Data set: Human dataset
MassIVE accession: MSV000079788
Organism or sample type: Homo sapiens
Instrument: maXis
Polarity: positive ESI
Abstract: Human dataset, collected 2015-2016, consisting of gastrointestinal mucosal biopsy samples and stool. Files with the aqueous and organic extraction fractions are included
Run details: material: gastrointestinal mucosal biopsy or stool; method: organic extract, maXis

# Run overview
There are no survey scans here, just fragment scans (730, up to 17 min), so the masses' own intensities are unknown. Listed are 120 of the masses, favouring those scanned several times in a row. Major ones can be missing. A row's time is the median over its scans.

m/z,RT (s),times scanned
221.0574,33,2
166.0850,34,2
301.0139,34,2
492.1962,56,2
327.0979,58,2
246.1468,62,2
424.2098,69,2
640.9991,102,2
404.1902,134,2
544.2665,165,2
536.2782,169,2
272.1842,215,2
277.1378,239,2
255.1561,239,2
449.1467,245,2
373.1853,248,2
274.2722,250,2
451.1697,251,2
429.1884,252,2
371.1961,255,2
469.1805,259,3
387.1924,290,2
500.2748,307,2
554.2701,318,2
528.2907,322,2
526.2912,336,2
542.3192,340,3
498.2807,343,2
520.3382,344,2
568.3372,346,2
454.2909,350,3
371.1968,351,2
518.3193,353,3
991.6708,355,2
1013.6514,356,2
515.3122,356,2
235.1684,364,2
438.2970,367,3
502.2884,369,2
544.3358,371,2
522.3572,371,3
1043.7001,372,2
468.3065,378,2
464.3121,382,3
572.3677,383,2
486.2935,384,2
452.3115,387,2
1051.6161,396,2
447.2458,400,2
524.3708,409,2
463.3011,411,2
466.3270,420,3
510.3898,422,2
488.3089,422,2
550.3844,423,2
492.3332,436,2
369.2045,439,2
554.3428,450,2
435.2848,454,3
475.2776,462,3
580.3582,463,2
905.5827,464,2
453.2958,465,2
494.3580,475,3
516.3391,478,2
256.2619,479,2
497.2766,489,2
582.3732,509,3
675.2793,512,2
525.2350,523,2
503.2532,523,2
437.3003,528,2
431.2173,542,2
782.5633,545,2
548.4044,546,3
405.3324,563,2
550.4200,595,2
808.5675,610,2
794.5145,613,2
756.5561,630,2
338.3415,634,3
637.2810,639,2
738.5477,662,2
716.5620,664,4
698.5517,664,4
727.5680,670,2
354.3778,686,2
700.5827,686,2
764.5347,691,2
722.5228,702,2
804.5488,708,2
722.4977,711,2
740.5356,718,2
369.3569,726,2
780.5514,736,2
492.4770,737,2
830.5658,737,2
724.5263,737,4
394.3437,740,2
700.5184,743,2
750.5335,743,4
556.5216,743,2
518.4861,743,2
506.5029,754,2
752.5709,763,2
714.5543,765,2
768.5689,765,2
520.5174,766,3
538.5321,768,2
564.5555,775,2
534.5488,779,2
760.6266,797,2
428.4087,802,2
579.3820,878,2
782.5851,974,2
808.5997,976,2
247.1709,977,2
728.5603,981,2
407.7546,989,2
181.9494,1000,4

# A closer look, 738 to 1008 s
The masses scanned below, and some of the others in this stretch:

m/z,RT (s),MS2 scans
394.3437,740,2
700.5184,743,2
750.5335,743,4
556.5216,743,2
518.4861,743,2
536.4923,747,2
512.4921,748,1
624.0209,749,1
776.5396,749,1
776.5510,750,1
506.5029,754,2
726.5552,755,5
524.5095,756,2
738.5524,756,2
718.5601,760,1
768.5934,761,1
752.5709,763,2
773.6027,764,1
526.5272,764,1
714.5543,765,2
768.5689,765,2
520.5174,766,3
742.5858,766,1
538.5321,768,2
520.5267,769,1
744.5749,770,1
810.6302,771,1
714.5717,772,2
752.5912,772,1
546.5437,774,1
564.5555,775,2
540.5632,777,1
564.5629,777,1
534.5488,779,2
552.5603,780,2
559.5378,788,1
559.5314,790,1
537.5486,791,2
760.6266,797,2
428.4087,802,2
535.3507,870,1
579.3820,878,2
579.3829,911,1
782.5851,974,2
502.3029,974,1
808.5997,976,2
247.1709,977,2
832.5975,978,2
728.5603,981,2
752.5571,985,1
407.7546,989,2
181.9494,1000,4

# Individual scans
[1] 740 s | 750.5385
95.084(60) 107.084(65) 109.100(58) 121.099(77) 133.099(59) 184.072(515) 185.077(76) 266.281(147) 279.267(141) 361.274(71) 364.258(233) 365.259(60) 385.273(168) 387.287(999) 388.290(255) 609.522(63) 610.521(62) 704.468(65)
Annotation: Composition C43H77NO7P+; not identified further. (p = 1.00).
Fragment ions:
  609.522 = C41H69O3+
  387.287 = C25H39O3+
  364.258 = C18H39NO4P+
  361.274 = C23H37O3+
  279.267 = C19H35O+
  109.100 = C8H13+
  107.084 = C8H11+
  95.084 = C7H11+

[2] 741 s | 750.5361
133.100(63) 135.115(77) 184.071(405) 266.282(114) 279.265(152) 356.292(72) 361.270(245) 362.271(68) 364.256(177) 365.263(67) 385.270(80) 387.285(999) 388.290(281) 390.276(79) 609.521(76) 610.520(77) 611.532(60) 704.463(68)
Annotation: Composition C43H77NO7P+; not identified further. (p = 1.00). Likely class: Glycerophospholipids.
Fragment ions:
  609.521 = C41H69O3+
  387.285 = C25H39O3+
  361.270 = C23H37O3+
  356.292 = C24H38NO+
  279.265 = C19H35O+
  266.282 = C18H36N+
  135.115 = C10H15+
  133.100 = C10H13+

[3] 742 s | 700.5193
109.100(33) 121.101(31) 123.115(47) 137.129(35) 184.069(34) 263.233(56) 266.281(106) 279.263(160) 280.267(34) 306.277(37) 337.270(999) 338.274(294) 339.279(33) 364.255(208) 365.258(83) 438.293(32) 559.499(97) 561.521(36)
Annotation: Likely formula C39H74NO7P ([M+H]+, ion C39H75NO7P+). (p = 0.93).
Fragment ions:
  337.270 = C21H37O3+
  266.281 = C18H36N+
  123.115 = C9H15+

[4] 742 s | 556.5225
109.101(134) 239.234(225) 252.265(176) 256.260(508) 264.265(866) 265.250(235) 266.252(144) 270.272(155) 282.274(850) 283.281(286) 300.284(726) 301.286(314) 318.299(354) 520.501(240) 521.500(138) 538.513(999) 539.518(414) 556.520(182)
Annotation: Neutral losses: H2O to 538.513, 2 H2O to 520.501. Low-mass fragments fit 109.101 C8H13+.

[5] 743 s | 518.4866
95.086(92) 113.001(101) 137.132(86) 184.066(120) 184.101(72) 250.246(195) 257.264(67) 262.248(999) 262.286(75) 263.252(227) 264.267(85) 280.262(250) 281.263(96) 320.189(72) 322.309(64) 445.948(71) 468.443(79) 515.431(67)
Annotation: Low-mass fragments fit 137.132 C10H17+, 95.086 C7H11+.

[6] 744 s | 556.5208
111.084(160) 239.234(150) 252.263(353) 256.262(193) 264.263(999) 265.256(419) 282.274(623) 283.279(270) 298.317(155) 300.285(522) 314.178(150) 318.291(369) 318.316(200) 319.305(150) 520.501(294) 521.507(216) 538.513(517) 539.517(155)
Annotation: Neutral losses: H2O to 538.513, 2 H2O to 520.501.

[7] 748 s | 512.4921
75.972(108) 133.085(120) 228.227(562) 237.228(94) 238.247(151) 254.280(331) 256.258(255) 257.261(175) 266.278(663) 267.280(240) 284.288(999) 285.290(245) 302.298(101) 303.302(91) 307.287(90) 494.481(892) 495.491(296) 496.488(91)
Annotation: Neutral losses: H2O to 494.481.

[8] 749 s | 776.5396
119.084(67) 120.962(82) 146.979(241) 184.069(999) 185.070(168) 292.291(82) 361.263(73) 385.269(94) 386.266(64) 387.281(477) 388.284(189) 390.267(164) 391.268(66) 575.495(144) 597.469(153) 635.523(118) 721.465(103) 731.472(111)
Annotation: Tentative composition C41H79NO10P+. (p = 0.59).
Fragment ions:
  635.523 = C39H71O6+
  597.469 = C35H65O7+
  385.269 = C18H42O6P+
  119.084 = C9H11+

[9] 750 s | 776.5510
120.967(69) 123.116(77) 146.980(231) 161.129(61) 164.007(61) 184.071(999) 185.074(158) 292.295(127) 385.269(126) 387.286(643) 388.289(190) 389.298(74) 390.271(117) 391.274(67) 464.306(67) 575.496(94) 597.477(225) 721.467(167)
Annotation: Composition C45H79NO7P+; not identified further. (p = 0.92).
Fragment ions:
  387.286 = C25H39O3+
  123.116 = C9H15+
  120.967 = C2H2O4P+

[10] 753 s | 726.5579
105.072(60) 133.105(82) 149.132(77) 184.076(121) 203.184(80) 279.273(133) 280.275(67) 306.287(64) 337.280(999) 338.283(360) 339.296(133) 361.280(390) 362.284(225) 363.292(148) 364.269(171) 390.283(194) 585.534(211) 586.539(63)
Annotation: Neutral losses: C2H8NO4P to 585.534. Low-mass fragments fit 149.132 C11H17+.

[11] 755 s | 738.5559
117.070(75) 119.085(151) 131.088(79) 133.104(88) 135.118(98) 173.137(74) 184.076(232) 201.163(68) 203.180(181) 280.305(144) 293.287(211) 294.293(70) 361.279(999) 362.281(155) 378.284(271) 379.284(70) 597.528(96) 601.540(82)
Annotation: Low-mass fragments fit 119.085 C9H11+, 117.070 C9H9+.

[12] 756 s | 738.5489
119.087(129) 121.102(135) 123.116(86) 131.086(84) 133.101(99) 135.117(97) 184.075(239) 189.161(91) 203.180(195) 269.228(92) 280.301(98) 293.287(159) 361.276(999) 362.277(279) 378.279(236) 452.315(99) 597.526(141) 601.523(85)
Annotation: Composition C40H77NNaO9+; not identified further. Another ion of the same compound would help confirm this. (p = 0.94).
Fragment ions:
  378.279 = C26H36NO+
  280.301 = C19H38N+
  203.180 = C15H23+
  135.117 = C10H15+
  133.101 = C10H13+
  131.086 = C10H11+
  123.116 = C9H15+
  121.102 = C9H13+

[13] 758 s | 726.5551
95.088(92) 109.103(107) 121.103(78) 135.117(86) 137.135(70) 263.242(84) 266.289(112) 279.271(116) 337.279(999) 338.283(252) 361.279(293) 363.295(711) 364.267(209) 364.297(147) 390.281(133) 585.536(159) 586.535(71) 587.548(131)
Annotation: Neutral losses: C2H8NO4P to 585.536. Low-mass fragments fit 135.117 C10H15+.

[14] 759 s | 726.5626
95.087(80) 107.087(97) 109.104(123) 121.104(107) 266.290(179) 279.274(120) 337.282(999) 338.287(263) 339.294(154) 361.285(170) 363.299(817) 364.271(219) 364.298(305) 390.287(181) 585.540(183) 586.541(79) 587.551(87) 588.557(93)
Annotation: Neutral losses: C2H8NO4P to 585.540.

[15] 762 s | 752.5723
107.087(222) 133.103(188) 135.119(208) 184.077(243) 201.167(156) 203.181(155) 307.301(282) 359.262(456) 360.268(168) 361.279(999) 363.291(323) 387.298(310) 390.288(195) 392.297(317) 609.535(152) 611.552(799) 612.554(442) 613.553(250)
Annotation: Neutral losses: C2H8NO4P to 611.552.

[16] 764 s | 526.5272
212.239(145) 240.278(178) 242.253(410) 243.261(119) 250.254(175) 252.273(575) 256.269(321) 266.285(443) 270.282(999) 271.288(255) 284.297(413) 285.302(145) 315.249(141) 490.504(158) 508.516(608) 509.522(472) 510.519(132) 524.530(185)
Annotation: Neutral losses: H2O to 508.516, 2 H2O to 490.504.

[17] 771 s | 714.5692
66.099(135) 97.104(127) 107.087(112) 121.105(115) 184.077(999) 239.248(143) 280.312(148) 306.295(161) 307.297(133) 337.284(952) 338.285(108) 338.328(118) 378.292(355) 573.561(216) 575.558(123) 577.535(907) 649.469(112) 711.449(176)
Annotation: No annotation.

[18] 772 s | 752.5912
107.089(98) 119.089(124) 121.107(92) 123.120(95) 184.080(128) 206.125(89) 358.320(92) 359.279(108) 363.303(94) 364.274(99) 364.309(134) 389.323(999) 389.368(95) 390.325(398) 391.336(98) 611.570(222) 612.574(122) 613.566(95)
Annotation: Neutral losses: C2H8NO4P to 611.570.

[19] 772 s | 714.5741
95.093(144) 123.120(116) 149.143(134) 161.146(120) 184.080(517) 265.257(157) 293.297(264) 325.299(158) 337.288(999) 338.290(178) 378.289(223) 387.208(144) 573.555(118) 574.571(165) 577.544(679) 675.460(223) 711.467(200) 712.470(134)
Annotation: Neutral losses: C2H8NO4P to 573.555.

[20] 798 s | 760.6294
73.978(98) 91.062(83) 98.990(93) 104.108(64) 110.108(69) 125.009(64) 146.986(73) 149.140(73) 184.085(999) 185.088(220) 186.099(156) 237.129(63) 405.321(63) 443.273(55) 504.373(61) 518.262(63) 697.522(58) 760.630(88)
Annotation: Low-mass fragments fit 149.140 C5H17N4O+, 104.108 C5H14NO+.

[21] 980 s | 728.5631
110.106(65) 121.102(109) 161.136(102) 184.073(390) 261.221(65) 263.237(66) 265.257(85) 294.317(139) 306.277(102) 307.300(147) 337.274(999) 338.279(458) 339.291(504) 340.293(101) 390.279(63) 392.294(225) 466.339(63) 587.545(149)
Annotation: Composition C41H79NO7P+; not identified further. (p = 0.98). Likely class: Glycerophospholipids.
Fragment ions:
  390.279 = C27H36NO+
  337.274 = C21H37O3+
  307.300 = C21H39O+
  306.277 = C20H36NO+
  263.237 = C18H31O+
  261.221 = C18H29O+

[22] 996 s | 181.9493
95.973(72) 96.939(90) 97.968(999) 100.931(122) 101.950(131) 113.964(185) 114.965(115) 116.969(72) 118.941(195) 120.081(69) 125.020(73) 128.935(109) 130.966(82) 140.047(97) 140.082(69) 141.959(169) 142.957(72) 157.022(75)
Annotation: Likely inorganic or metal-containing ion. A better scan would help confirm this. (p = 0.78)

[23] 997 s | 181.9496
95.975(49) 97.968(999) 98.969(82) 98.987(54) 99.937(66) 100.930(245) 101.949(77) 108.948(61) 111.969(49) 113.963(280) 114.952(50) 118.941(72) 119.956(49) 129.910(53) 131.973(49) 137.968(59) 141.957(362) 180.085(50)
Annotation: Likely inorganic or metal-containing ion. (p = 0.80)

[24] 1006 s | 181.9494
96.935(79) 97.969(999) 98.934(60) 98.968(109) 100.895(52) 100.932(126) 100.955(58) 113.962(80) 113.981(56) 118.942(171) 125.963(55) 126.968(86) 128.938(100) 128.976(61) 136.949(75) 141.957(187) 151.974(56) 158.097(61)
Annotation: Likely inorganic or metal-containing ion. (p = 0.80)

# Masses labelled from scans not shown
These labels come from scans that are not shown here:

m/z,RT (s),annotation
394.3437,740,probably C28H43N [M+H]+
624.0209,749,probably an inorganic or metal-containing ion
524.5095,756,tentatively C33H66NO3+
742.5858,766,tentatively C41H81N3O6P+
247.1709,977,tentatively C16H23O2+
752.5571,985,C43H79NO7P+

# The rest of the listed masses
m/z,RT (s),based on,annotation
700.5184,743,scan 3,probably C39H74NO7P [M+H]+
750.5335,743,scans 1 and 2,C43H77NO7P+
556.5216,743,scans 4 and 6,not assigned
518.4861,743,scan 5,not assigned
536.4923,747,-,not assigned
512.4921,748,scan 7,not assigned
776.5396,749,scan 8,tentatively C41H79NO10P+
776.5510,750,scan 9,C45H79NO7P+
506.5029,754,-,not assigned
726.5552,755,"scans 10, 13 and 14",not assigned
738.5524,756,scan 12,probably C40H77NNaO9+
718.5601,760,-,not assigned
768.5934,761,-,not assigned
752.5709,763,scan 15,not assigned
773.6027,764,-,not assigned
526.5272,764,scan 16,not assigned
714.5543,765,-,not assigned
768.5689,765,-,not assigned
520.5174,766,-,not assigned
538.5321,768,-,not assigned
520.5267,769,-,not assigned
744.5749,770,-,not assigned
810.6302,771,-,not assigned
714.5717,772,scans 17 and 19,not assigned
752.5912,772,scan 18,not assigned
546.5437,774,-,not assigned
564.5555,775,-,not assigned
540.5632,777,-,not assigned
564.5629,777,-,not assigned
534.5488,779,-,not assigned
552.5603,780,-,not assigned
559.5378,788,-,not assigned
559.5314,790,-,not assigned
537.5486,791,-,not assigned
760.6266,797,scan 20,not assigned
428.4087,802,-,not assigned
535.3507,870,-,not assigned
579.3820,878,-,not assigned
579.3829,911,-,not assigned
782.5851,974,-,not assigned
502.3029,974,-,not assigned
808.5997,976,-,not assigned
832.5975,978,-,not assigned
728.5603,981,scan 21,C41H79NO7P+
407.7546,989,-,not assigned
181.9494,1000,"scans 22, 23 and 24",probably an inorganic or metal-containing ion